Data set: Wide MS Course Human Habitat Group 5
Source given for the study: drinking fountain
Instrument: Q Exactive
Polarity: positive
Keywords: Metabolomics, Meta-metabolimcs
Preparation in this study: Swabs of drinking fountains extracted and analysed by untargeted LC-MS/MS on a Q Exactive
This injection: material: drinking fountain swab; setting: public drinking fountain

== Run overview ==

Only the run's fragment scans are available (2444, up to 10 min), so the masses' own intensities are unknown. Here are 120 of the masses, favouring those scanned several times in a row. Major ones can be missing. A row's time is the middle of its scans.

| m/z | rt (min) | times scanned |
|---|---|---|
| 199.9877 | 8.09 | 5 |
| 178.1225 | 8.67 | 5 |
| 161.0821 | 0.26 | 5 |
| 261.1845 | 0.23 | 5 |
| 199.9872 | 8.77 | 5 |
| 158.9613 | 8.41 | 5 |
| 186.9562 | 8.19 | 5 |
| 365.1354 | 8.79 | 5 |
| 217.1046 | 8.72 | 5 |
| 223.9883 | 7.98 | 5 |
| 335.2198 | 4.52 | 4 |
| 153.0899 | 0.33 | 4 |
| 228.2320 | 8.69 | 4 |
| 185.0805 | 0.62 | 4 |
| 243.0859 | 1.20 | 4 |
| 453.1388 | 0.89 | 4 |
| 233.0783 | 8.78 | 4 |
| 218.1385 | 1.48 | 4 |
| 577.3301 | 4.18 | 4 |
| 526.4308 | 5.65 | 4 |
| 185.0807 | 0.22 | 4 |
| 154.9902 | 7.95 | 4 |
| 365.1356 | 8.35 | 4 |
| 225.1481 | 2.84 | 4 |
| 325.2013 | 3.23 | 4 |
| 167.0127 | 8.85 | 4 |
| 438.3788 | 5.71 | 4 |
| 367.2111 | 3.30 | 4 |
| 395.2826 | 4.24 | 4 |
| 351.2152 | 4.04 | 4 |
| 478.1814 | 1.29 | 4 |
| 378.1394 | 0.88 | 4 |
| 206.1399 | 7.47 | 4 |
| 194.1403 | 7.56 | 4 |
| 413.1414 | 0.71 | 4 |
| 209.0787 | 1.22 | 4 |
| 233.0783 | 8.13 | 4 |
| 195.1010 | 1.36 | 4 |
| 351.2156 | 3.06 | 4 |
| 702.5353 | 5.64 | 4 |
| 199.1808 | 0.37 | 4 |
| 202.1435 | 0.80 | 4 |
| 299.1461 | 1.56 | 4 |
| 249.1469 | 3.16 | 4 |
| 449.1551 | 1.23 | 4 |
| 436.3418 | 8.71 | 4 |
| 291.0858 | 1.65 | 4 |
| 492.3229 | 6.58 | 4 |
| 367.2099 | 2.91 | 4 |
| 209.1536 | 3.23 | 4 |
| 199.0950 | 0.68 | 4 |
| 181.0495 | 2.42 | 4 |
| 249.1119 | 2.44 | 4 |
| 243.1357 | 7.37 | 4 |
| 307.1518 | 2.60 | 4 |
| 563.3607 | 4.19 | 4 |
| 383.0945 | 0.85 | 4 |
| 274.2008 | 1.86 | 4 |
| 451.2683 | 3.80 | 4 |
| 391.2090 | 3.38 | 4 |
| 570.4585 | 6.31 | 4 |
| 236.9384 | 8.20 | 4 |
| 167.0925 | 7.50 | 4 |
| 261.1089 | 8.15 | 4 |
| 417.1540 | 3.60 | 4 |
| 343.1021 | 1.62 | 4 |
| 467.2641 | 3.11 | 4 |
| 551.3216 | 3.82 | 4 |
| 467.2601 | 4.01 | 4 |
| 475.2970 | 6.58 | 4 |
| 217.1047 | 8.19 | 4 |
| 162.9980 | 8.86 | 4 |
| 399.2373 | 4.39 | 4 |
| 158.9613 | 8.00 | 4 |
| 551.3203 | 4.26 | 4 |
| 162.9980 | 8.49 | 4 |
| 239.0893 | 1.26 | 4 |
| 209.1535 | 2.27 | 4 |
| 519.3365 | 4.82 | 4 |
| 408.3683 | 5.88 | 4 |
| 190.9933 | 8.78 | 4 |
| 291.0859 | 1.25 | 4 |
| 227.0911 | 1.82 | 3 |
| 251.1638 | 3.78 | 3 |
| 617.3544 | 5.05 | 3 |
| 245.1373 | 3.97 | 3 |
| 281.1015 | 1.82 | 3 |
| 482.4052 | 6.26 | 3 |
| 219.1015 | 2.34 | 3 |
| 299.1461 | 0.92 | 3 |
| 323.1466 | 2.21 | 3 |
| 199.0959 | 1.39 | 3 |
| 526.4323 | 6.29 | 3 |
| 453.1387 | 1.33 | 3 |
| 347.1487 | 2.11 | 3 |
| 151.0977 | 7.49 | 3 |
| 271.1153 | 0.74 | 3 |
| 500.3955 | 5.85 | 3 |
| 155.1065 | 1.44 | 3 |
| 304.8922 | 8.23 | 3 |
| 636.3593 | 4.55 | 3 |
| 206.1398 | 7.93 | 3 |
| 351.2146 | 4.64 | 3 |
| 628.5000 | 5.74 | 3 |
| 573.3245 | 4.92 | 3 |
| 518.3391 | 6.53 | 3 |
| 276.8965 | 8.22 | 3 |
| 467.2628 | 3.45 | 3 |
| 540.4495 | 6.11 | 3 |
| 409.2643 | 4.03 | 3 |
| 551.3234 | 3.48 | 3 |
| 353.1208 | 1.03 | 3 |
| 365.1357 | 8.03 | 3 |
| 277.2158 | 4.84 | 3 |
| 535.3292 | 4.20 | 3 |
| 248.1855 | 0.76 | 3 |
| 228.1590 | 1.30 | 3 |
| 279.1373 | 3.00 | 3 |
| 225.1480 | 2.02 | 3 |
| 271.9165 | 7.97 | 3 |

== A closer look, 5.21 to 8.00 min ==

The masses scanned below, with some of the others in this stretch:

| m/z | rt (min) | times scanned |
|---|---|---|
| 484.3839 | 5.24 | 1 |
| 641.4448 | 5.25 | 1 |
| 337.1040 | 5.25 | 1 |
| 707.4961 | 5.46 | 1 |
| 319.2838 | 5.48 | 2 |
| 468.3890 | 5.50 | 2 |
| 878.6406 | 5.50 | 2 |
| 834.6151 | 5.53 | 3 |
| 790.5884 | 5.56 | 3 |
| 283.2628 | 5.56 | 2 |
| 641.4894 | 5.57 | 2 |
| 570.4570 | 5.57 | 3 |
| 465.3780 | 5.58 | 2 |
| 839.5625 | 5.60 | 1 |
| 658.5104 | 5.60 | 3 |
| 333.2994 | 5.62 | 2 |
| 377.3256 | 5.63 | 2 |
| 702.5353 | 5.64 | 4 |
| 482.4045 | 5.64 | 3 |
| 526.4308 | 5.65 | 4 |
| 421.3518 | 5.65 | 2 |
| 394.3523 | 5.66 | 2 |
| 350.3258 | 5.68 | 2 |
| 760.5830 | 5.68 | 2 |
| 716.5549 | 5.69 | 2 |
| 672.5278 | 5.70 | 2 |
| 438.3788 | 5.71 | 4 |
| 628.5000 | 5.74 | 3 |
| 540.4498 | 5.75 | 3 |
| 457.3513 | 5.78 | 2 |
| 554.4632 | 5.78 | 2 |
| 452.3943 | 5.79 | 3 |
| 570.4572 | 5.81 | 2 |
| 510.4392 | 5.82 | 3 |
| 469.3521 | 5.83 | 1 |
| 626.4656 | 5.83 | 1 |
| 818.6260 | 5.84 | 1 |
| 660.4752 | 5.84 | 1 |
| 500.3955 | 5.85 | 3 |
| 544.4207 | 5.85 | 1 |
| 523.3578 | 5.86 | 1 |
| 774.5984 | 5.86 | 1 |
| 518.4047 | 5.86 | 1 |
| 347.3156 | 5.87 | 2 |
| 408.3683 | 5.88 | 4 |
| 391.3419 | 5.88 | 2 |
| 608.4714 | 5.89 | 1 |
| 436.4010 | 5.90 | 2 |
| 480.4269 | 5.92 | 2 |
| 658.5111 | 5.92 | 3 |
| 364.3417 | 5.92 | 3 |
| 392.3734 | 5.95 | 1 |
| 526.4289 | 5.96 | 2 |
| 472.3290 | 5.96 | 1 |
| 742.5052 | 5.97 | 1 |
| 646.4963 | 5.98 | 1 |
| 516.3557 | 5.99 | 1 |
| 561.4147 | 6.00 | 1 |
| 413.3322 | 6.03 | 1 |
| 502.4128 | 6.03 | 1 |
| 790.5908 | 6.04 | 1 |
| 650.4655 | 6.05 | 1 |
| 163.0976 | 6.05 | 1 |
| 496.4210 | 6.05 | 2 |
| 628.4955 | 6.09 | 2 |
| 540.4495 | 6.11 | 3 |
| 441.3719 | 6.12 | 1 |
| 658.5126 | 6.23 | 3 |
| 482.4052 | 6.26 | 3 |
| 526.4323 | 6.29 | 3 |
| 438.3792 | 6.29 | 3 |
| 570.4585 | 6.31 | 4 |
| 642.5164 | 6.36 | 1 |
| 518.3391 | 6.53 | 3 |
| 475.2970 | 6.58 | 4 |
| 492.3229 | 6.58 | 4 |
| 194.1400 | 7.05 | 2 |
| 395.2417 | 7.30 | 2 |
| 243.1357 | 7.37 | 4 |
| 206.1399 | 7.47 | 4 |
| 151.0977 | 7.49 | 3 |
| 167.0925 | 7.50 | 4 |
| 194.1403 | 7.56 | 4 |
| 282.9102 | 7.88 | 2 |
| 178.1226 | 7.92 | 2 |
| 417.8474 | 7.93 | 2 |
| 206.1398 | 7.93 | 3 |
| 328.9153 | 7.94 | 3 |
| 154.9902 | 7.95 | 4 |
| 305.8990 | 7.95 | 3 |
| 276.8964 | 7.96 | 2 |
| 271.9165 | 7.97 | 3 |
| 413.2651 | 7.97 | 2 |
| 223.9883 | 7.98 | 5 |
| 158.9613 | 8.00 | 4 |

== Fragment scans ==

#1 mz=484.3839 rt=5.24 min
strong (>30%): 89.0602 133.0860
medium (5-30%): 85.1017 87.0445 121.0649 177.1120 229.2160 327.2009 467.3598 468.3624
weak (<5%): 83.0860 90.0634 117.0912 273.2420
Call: Tentatively CCCCCCCCCCOCCOCCOCCOCCOCCOCCOCCO or a related isomer (C24H50O8, [M+NH4]+). Class: Organooxygen compounds.
Annotated peaks:
  m/z 83.0860 C6H11+
  m/z 85.1017 C6H13+
  m/z 87.0445 C4H7O2+
  m/z 89.0602 C4H9O2+
  m/z 117.0912 C6H13O2+
  m/z 121.0649 C8H9O+
  m/z 177.1120 C8H17O4+
  m/z 229.2160 C14H29O2+
  m/z 327.2009 C14H31O8+
  m/z 467.3598 C24H51O8+ loss of NH3

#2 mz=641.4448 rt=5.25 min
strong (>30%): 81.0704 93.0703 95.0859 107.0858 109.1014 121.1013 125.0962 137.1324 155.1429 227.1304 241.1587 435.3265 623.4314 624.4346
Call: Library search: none. No confident formula. Small ions: 155.1429 C10H19O+, 137.1324 C10H17+, 109.1014 C8H13+, 107.0858 C8H11+, 95.0859 C7H11+, 93.0703 C7H9+, 81.0704 C6H9+.

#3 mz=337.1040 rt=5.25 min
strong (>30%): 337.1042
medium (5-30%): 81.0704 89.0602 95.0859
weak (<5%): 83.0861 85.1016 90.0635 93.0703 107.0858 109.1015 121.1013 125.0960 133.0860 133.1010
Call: C18H18NaO5+; most likely C18H18O5 as [M+Na]+. No structure assigned.
Annotated peaks:
  m/z 81.0704 C6H9+
  m/z 83.0861 C6H11+
  m/z 85.1016 C6H13+
  m/z 93.0703 C7H9+
  m/z 95.0859 C7H11+
  m/z 107.0858 C8H11+
  m/z 109.1015 C8H13+
  m/z 337.1042 C18H18NaO5+ (precursor)

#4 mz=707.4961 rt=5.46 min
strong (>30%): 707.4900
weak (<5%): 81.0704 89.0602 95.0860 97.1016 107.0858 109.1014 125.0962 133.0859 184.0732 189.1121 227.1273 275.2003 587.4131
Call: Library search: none. Candidate ion formulas, none certain: C36H72N2O9P+, score 0.18. Small ions: 109.1014 C8H13+, 107.0858 C8H11+, 97.1016 C7H13+, 95.0860 C7H11+, 89.0602 C4H9O2+, 81.0704 C6H9+.

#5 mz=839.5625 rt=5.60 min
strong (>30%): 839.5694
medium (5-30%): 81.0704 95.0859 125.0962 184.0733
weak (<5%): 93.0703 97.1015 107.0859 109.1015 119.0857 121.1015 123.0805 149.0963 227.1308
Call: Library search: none. No confident formula. Small ions: 119.0857 C9H11+, 109.1015 C8H13+, 107.0859 C8H11+, 97.1015 C7H13+, 95.0859 C7H11+, 93.0703 C7H9+, 81.0704 C6H9+.

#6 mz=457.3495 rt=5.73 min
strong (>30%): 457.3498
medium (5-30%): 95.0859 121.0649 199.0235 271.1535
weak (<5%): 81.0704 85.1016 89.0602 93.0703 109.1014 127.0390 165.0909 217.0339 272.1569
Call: Composition C24H50NaO6+; not identified further. Class: Organooxygen compounds. This ion alone may not settle the call.
Annotated peaks:
  m/z 81.0704 C6H9+
  m/z 85.1016 C6H13+
  m/z 93.0703 C7H9+
  m/z 95.0859 C7H11+
  m/z 109.1014 C8H13+
  m/z 121.0649 C8H9O+
  m/z 127.0390 C6H7O3+
  m/z 165.0909 C10H13O2+
  m/z 457.3498 C24H50NaO6+ (precursor)

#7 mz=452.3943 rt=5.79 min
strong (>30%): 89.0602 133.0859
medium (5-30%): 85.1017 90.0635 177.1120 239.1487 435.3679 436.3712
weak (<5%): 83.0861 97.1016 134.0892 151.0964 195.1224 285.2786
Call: Tentatively CCCCCCCCCCCCCCOCCOCCOCCOCCOCCO or a related isomer (C24H50O6, [M+NH4]+). Class: Organooxygen compounds.
Annotated peaks:
  m/z 85.1017 C6H13+
  m/z 97.1016 C7H13+
  m/z 151.0964 C6H15O4+
  m/z 239.1487 C10H23O6+
  m/z 435.3679 C24H51O6+ loss of NH3

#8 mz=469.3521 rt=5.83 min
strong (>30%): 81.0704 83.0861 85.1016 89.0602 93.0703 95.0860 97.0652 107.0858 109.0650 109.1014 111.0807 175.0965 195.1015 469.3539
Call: Best ion formula, uncertain: C27H49O6+. A better scan would help confirm this.
Annotated peaks:
  m/z 81.0704 C6H9+
  m/z 83.0861 C6H11+
  m/z 85.1016 C6H13+
  m/z 93.0703 C7H9+
  m/z 95.0860 C7H11+
  m/z 97.0652 C6H9O+
  m/z 107.0858 C8H11+
  m/z 109.0650 C7H9O+
  m/z 109.1014 C8H13+
  m/z 111.0807 C7H11O+
  m/z 175.0965 C8H15O4+
  m/z 195.1015 C11H15O3+
  m/z 469.3539 C27H49O6+ (precursor)

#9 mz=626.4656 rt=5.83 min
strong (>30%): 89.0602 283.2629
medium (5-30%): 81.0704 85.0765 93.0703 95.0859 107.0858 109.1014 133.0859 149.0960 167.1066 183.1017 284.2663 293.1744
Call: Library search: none. No confident formula. Small ions: 109.1014 C8H13+, 107.0858 C8H11+, 95.0859 C7H11+, 93.0703 C7H9+, 89.0602 C4H9O2+, 85.0765 C4H9N2+, 81.0704 C6H9+.

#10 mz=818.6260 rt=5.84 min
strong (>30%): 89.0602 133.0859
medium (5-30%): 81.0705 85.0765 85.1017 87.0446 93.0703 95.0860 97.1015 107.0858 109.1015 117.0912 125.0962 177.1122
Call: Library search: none. No confident formula. Small ions: 117.0912 C6H13O2+, 109.1015 C8H13+, 107.0858 C8H11+, 97.1015 C7H13+, 95.0860 C7H11+, 93.0703 C7H9+, 89.0602 C4H9O2+, 87.0446 C4H7O2+, 85.1017 C6H13+, 85.0765 C4H9N2+, 81.0705 C6H9+.

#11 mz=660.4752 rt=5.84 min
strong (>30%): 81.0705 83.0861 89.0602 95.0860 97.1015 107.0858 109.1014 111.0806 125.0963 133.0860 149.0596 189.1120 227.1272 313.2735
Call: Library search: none. No confident formula. Small ions: 111.0806 C7H11O+, 109.1014 C8H13+, 107.0858 C8H11+, 97.1015 C7H13+, 95.0860 C7H11+, 89.0602 C4H9O2+, 83.0861 C6H11+, 81.0705 C6H9+.

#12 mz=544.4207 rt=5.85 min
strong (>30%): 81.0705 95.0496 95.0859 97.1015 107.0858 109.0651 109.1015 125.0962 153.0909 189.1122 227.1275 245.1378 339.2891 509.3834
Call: C30H58NO7+; most likely C30H54O7 as [M+NH4]+. No structure assigned. A better scan would help confirm this.
Annotated peaks:
  m/z 81.0705 C6H9+
  m/z 95.0496 C6H7O+
  m/z 95.0859 C7H11+
  m/z 97.1015 C7H13+
  m/z 107.0858 C8H11+
  m/z 109.0651 C7H9O+
  m/z 109.1015 C8H13+
  m/z 189.1122 C9H17O4+
  m/z 227.1275 C12H19O4+
  m/z 245.1378 C12H21O5+
  m/z 339.2891 C21H39O3+
  m/z 509.3834 C30H53O6+ loss of H2O + NH3

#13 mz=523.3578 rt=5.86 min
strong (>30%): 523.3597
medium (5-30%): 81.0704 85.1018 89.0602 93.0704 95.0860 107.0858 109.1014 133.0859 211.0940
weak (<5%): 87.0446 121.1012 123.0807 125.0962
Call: Best ion formula, uncertain: C28H52NaO7+.
Annotated peaks:
  m/z 81.0704 C6H9+
  m/z 85.1018 C6H13+
  m/z 87.0446 C4H7O2+
  m/z 93.0704 C7H9+
  m/z 95.0860 C7H11+
  m/z 107.0858 C8H11+
  m/z 109.1014 C8H13+
  m/z 211.0940 C9H16NaO4+
  m/z 523.3597 C28H52NaO7+ (precursor)

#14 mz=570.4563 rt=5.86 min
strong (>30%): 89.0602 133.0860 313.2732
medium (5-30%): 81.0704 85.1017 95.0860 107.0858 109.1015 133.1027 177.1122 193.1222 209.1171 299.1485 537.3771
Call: C29H64NO9+; most likely C29H60O9 as [M+NH4]+. No structure assigned. A better scan would help confirm this.
Candidates for C29H60O9 [M+NH4]+, with the chance of each:
  CCCCCCCCCCCC(C)OCCOCCOCCOCCOCCOCCOCCOCCO, p=21%
  CCCCCCCCCCCCCOCCOCCOCCOCCOCCOCCOCCOCCO, p=11%
  CCCCCCCCCCC(CC)OCCOCCOCCOCCOCCOCCOCCOCCO (in silico), p=3%
  CCCCCCC(CCCCCC)OCCOCCOCCOCCOCCOCCOCCOCCO (in silico), p=3%
  none of these, p=62%
Annotated peaks:
  m/z 81.0704 C6H9+
  m/z 85.1017 C6H13+
  m/z 89.0602 C4H9O2+
  m/z 95.0860 C7H11+
  m/z 107.0858 C8H11+
  m/z 109.1015 C8H13+
  m/z 177.1122 C8H17O4+
  m/z 193.1222 C12H17O2+
  m/z 209.1171 C12H17O3+
  m/z 313.2732 C19H37O3+

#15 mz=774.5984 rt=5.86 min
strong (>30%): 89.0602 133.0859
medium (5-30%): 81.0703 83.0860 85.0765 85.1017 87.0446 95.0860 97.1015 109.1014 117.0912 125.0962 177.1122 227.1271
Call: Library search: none. No confident formula. Small ions: 117.0912 C6H13O2+, 109.1014 C8H13+, 97.1015 C7H13+, 95.0860 C7H11+, 89.0602 C4H9O2+, 87.0446 C4H7O2+, 85.1017 C6H13+, 85.0765 C4H9N2+, 83.0860 C6H11+, 81.0703 C6H9+.

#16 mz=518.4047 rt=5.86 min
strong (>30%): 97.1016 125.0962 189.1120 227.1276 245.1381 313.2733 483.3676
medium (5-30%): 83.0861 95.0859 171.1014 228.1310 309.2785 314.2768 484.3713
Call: Best ion formula, uncertain: C28H56NO7+.
Annotated peaks:
  m/z 83.0861 C6H11+
  m/z 95.0859 C7H11+
  m/z 97.1016 C7H13+
  m/z 171.1014 C9H15O3+
  m/z 189.1120 C9H17O4+
  m/z 227.1276 C12H19O4+
  m/z 245.1381 C12H21O5+
  m/z 309.2785 C20H37O2+
  m/z 313.2733 C19H37O3+
  m/z 483.3676 C28H51O6+ loss of H2O + NH3

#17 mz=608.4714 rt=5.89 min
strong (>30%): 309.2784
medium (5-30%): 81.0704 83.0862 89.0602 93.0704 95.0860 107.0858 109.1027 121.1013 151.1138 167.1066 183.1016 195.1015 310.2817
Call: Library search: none. Candidate ion formulas, none certain: C32H66NO9+, score 0.23. Small ions: 107.0858 C8H11+, 95.0860 C7H11+, 93.0704 C7H9+, 89.0602 C4H9O2+, 83.0862 C6H11+, 81.0704 C6H9+.

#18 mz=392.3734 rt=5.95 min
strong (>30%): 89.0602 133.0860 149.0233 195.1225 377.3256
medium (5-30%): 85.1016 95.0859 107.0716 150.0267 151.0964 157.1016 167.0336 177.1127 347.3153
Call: Best ion formula, uncertain: C22H50NO4+.
Candidates for C22H46O4 [M+NH4]+, with the chance of each:
  2-[2-(2-hexadecoxyethoxy)ethoxy]ethanol, CCCCCCCCCCCCCCCCOCCOCCOCCO, p=41%
  none of these, p=59%
Annotated peaks:
  m/z 85.1016 C6H13+
  m/z 95.0859 C7H11+
  m/z 151.0964 C6H15O4+
  m/z 347.3153 C20H43O4+ loss of C2H7N

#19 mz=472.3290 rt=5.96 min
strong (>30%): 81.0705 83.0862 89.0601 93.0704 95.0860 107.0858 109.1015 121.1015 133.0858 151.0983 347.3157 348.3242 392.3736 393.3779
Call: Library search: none. No confident formula. Precursor loses SO3 to 392.3736. Small ions: 109.1015 C8H13+, 107.0858 C8H11+, 95.0860 C7H11+, 93.0704 C7H9+, 89.0601 C4H9O2+, 83.0862 C6H11+, 81.0705 C6H9+.

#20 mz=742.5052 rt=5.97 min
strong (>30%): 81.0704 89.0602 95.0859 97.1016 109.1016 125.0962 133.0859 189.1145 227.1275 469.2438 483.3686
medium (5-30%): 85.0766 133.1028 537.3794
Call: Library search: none. No confident formula. Small ions: 109.1016 C8H13+, 97.1016 C7H13+, 95.0859 C7H11+, 89.0602 C4H9O2+, 85.0766 C4H9N2+, 81.0704 C6H9+.

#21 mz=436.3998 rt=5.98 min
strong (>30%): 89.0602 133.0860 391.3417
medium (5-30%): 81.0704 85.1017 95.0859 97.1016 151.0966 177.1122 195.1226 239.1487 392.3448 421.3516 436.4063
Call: C24H54NO5+; most likely C24H50O5 as [M+NH4]+. No structure assigned.
Candidates for C24H50O5 [M+NH4]+, with the chance of each:
  2-[2-[2-(2-hexadecoxyethoxy)ethoxy]ethoxy]ethanol, CCCCCCCCCCCCCCCCOCCOCCOCCOCCO, p=50%
  none of these, p=50%
Annotated peaks:
  m/z 81.0704 C6H9+
  m/z 85.1017 C6H13+
  m/z 95.0859 C7H11+
  m/z 97.1016 C7H13+
  m/z 151.0966 C6H15O4+
  m/z 195.1226 C8H19O5+
  m/z 391.3417 C22H47O5+ loss of C2H7N

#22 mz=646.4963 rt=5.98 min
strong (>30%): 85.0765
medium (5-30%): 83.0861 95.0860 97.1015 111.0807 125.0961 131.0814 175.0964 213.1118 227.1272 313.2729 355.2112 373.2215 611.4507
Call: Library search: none. No confident formula. Small ions: 131.0814 C5H11N2O2+, 111.0807 C7H11O+, 97.1015 C7H13+, 95.0860 C7H11+, 85.0765 C4H9N2+, 83.0861 C6H11+.

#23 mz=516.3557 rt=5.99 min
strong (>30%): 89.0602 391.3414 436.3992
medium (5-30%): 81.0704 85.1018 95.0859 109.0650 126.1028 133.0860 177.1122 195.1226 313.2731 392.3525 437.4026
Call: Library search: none. No confident formula. Precursor loses SO3 to 436.3992. Small ions: 109.0650 C7H9O+, 95.0859 C7H11+, 89.0602 C4H9O2+, 85.1018 C6H13+, 81.0704 C6H9+.

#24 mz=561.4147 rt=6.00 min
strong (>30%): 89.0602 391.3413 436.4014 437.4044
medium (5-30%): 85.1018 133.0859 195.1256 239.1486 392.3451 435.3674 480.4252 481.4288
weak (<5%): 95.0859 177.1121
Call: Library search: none. No confident formula. Small ions: 89.0602 C4H9O2+, 85.1018 C6H13+.

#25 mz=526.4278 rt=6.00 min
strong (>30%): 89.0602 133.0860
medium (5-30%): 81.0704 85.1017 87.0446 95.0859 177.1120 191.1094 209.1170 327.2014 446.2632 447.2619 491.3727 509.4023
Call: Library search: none. No confident formula. Precursor loses NH3 to 509.4023. Small ions: 95.0859 C7H11+, 89.0602 C4H9O2+, 87.0446 C4H7O2+, 85.1017 C6H13+, 81.0704 C6H9+.

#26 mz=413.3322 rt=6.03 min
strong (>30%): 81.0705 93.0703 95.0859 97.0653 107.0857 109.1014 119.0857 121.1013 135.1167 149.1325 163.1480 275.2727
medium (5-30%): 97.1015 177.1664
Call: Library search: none. No confident formula. Small ions: 163.1480 C12H19+, 149.1325 C11H17+, 135.1167 C10H15+, 119.0857 C9H11+, 109.1014 C8H13+, 107.0857 C8H11+, 97.1015 C7H13+, 97.0653 C6H9O+, 95.0859 C7H11+, 93.0703 C7H9+, 81.0705 C6H9+.

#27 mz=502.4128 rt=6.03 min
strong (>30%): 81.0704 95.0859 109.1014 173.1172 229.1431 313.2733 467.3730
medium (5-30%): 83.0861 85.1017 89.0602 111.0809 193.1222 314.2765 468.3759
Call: Best ion formula, uncertain: C28H56NO6+.
Annotated peaks:
  m/z 81.0704 C6H9+
  m/z 83.0861 C6H11+
  m/z 85.1017 C6H13+
  m/z 95.0859 C7H11+
  m/z 109.1014 C8H13+
  m/z 111.0809 C7H11O+
  m/z 173.1172 C9H17O3+
  m/z 193.1222 C12H17O2+
  m/z 229.1431 C12H21O4+
  m/z 313.2733 C19H37O3+
  m/z 467.3730 C28H51O5+ loss of H2O + NH3

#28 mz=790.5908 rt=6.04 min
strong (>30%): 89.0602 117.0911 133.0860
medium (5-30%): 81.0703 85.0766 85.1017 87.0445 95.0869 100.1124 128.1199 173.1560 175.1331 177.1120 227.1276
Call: C39H84NO14+; most likely C39H80O14 as [M+NH4]+. No structure assigned. A better scan would help confirm this.
Candidates for C39H80O14 [M+NH4]+, with the chance of each:
  CCCCCCCCCCCCCOCCOCCOCCOCCOCCOCCOCCOCCOCCOCCOCCOCCOCCO, p=32%
  CC(C)CCCCCCCCCCOCCOCCOCCOCCOCCOCCOCCOCCOCCOCCOCCOCCOCCO, p=4%
  none of these, p=64%
Annotated peaks:
  m/z 81.0703 C6H9+
  m/z 85.1017 C6H13+
  m/z 87.0445 C4H7O2+
  m/z 89.0602 C4H9O2+
  m/z 117.0911 C6H13O2+
  m/z 175.1331 C9H19O3+
  m/z 177.1120 C8H17O4+
  m/z 227.1276 C12H19O4+

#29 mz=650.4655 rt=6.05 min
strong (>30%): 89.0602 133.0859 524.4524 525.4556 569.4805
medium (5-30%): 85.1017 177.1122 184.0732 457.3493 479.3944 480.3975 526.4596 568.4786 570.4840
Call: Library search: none. No confident formula. Small ions: 89.0602 C4H9O2+, 85.1017 C6H13+.

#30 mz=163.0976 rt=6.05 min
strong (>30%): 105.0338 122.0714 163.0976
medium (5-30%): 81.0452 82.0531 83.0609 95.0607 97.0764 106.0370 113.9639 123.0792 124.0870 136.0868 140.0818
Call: Composition C8H11N4+; not identified further.
Annotated peaks:
  m/z 81.0452 C4H5N2+ loss of C4H6N2
  m/z 83.0609 C4H7N2+ loss of C4H4N2
  m/z 95.0607 C5H7N2+ loss of C3H4N2
  m/z 97.0764 C5H9N2+ loss of C3H2N2
  m/z 122.0714 C6H8N3+ loss of C2H3N
  m/z 124.0870 C6H10N3+ loss of C2HN
  m/z 136.0868 C7H10N3+ loss of HCN
  m/z 163.0976 C8H11N4+ (precursor)

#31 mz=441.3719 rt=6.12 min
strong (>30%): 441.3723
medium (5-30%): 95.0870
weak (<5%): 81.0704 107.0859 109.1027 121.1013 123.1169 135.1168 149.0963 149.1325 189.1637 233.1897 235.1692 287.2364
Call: Composition C30H49O2+; not identified further. Class: Prenol lipids.
Annotated peaks:
  m/z 81.0704 C6H9+
  m/z 107.0859 C8H11+
  m/z 123.1169 C9H15+
  m/z 135.1168 C10H15+
  m/z 149.1325 C11H17+
  m/z 189.1637 C14H21+
  m/z 233.1897 C16H25O+
  m/z 235.1692 C15H23O2+
  m/z 287.2364 C20H31O+
  m/z 441.3723 C30H49O2+ (precursor)

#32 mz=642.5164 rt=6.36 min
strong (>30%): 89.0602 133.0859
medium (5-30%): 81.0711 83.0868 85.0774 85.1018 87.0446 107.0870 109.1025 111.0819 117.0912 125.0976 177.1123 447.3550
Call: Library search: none. No confident formula. Small ions: 117.0912 C6H13O2+, 89.0602 C4H9O2+, 87.0446 C4H7O2+, 85.1018 C6H13+.

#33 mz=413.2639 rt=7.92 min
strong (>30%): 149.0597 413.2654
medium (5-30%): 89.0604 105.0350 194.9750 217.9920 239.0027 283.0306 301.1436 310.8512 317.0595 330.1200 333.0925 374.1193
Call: Best ion formula, uncertain: C24H38NaO4+. A better scan would help confirm this.

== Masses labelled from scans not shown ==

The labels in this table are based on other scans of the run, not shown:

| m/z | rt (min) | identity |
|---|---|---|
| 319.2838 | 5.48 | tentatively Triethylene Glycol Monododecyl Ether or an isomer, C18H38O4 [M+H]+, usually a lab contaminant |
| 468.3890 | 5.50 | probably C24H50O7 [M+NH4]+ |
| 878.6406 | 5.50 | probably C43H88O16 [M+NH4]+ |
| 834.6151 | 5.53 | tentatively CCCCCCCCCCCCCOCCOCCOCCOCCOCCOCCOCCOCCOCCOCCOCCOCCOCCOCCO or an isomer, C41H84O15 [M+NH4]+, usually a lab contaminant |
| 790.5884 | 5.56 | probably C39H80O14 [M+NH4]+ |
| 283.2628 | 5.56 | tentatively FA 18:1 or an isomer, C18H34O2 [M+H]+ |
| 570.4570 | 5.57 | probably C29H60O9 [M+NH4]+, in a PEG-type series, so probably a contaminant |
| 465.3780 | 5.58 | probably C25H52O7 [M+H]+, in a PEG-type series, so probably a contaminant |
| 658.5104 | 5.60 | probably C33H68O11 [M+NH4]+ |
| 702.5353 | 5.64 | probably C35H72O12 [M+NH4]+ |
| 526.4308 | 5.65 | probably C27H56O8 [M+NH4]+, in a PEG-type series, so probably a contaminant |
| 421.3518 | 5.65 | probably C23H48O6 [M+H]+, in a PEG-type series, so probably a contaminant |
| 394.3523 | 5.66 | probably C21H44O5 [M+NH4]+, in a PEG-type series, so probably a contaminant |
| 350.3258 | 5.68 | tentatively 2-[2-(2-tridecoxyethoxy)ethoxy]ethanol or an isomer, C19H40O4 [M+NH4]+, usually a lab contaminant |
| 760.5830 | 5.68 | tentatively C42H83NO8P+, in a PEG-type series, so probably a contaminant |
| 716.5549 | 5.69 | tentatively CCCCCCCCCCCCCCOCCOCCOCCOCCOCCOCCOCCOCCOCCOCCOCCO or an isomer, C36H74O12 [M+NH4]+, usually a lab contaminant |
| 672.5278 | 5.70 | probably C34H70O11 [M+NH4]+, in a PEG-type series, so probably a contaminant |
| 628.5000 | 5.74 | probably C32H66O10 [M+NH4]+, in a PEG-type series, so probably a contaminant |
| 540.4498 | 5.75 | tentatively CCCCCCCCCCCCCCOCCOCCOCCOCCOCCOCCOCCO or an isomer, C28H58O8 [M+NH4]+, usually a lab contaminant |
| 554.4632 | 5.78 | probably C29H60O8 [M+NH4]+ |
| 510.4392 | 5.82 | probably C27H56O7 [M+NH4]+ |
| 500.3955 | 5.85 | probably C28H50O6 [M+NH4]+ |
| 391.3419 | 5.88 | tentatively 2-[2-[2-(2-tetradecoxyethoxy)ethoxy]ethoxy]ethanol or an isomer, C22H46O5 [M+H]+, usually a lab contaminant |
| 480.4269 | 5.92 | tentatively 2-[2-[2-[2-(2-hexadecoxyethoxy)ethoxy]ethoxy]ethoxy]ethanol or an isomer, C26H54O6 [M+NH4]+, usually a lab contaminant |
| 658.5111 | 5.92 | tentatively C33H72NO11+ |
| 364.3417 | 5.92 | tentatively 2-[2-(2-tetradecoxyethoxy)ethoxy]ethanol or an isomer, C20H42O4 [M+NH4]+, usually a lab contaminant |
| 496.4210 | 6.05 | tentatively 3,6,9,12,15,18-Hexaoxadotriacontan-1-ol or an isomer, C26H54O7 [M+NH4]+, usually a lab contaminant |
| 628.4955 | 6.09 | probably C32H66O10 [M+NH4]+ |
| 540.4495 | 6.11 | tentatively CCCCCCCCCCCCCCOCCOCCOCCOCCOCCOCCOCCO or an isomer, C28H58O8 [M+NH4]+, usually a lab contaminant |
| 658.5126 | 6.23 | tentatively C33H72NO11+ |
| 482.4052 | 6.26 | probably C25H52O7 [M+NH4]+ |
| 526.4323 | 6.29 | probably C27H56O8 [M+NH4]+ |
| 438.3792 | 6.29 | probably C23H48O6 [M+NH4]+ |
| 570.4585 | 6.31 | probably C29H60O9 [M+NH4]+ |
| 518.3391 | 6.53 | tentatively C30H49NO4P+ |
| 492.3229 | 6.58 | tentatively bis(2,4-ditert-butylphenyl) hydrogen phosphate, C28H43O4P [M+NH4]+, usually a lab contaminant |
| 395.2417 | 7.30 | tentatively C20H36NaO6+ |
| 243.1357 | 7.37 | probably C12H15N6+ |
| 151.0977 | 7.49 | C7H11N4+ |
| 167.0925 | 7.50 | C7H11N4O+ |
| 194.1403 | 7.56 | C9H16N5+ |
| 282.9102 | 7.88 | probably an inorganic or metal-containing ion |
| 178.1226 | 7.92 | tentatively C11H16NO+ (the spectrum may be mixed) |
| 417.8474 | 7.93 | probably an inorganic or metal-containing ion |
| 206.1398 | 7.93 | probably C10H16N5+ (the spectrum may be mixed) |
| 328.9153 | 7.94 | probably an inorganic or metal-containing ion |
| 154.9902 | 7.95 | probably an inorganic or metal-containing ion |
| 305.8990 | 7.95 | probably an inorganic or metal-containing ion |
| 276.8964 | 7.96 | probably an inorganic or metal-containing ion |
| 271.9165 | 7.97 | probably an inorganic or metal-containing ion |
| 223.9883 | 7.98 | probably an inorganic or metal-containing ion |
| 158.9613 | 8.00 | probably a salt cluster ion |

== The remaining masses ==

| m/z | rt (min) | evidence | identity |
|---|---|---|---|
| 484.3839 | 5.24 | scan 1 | tentatively CCCCCCCCCCOCCOCCOCCOCCOCCOCCOCCO or an isomer, C24H50O8 [M+NH4]+, usually a lab contaminant |
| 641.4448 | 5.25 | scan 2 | not assigned |
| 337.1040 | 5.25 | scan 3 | probably C18H18O5 [M+Na]+ |
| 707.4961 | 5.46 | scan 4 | not assigned |
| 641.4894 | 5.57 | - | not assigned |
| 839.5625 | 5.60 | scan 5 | not assigned |
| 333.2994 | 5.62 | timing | probably [M+H]+ of the molecule that gives 350.3258 (tentatively 2-[2-(2-tridecoxyethoxy)ethoxy]ethanol or an isomer), usually a lab contaminant |
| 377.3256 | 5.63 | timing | probably [M+H]+ of the molecule that gives 394.3523 (C21H44O5), in a PEG-type series, so probably a contaminant |
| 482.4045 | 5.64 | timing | probably [M+NH4]+ of the molecule that gives 465.3780 (C25H52O7), in a PEG-type series, so probably a contaminant |
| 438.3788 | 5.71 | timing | probably [M+NH4]+ of the molecule that gives 421.3518 (C23H48O6), in a PEG-type series, so probably a contaminant |
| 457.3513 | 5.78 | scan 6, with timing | probably [M+Na]+ of the molecule that gives 452.3943 (tentatively CCCCCCCCCCCCCCOCCOCCOCCOCCOCCO or an isomer), usually a lab contaminant |
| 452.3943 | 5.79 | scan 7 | tentatively CCCCCCCCCCCCCCOCCOCCOCCOCCOCCO or an isomer, C24H50O6 [M+NH4]+, usually a lab contaminant |
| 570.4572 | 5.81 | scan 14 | probably C29H60O9 [M+NH4]+, in a PEG-type series, so probably a contaminant |
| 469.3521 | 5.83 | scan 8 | tentatively C27H49O6+ |
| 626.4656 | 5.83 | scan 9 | not assigned |
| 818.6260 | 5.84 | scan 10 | not assigned |
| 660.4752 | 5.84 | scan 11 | not assigned |
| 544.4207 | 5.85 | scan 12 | probably C30H54O7 [M+NH4]+ |
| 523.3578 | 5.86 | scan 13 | tentatively C28H52NaO7+ |
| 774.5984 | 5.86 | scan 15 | not assigned |
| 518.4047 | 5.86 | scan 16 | tentatively C28H56NO7+ |
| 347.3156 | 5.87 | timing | probably [M+H]+ of the molecule that gives 364.3417 (tentatively 2-[2-(2-tetradecoxyethoxy)ethoxy]ethanol or an isomer), usually a lab contaminant |
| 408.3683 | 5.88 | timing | probably [M+NH4]+ of the molecule that gives 391.3419 (C22H46O5), usually a lab contaminant |
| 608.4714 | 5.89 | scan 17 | not assigned |
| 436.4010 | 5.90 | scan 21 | probably C24H50O5 [M+NH4]+ |
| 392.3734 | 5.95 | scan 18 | tentatively C22H50NO4+ |
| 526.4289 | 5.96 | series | likely an ethoxylated polymer, in a series 44.026 Da apart in neutral mass |
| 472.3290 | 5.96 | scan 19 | not assigned |
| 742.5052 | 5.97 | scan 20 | not assigned |
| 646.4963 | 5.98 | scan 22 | not assigned |
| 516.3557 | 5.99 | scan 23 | not assigned |
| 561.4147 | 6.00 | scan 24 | not assigned |
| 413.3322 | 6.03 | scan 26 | not assigned |
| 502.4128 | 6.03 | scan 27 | tentatively C28H56NO6+ |
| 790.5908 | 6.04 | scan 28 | probably C39H80O14 [M+NH4]+ |
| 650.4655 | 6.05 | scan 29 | not assigned |
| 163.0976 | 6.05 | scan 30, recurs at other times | C8H11N4+ (perhaps background, or a peak's tail) |
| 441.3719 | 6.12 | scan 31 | C30H49O2+ |
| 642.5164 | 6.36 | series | likely an ethoxylated polymer, in a series 44.026 Da apart in neutral mass |
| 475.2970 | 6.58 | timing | probably [M+H]+ of the molecule that gives 492.3229 (C28H43O4P), usually a lab contaminant |
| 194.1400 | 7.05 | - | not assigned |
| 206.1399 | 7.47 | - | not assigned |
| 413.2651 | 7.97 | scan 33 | tentatively C24H38NaO4+ |

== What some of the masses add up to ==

- At 5.58 min, 2 masses probably come from one molecule, C25H52O7, in a PEG-type series, so probably a contaminant: 465.3780 [M+H]+ and 482.4045 [M+NH4]+.
- At 5.65 min, 2 masses probably come from one molecule, C23H48O6, in a PEG-type series, so probably a contaminant: 421.3518 [M+H]+ and 438.3788 [M+NH4]+.
- At 5.66 min, 2 masses probably come from one molecule, C21H44O5, in a PEG-type series, so probably a contaminant: 394.3523 [M+NH4]+ and 377.3256 [M+H]+.
- At 5.68 min, 2 masses probably come from one molecule, tentatively 2-[2-(2-tridecoxyethoxy)ethoxy]ethanol or an isomer (C19H40O4), usually a lab contaminant: 350.3258 [M+NH4]+ and 333.2994 [M+H]+.
- At 5.79 min, 2 masses probably come from one molecule, tentatively CCCCCCCCCCCCCCOCCOCCOCCOCCOCCO or an isomer (C24H50O6), usually a lab contaminant: 452.3943 [M+NH4]+ and 457.3513 [M+Na]+.
- At 5.88 min, 2 masses probably come from one molecule, tentatively 2-[2-[2-(2-tetradecoxyethoxy)ethoxy]ethoxy]ethanol or an isomer (C22H46O5), usually a lab contaminant: 391.3419 [M+H]+ and 408.3683 [M+NH4]+.
- At 5.92 min, 2 masses probably come from one molecule, tentatively 2-[2-(2-tetradecoxyethoxy)ethoxy]ethanol or an isomer (C20H42O4), usually a lab contaminant: 364.3417 [M+NH4]+ and 347.3156 [M+H]+.
- At 6.58 min, 2 masses probably come from one molecule, tentatively bis(2,4-ditert-butylphenyl) hydrogen phosphate (C28H43O4P), usually a lab contaminant: 492.3229 [M+NH4]+ and 475.2970 [M+H]+.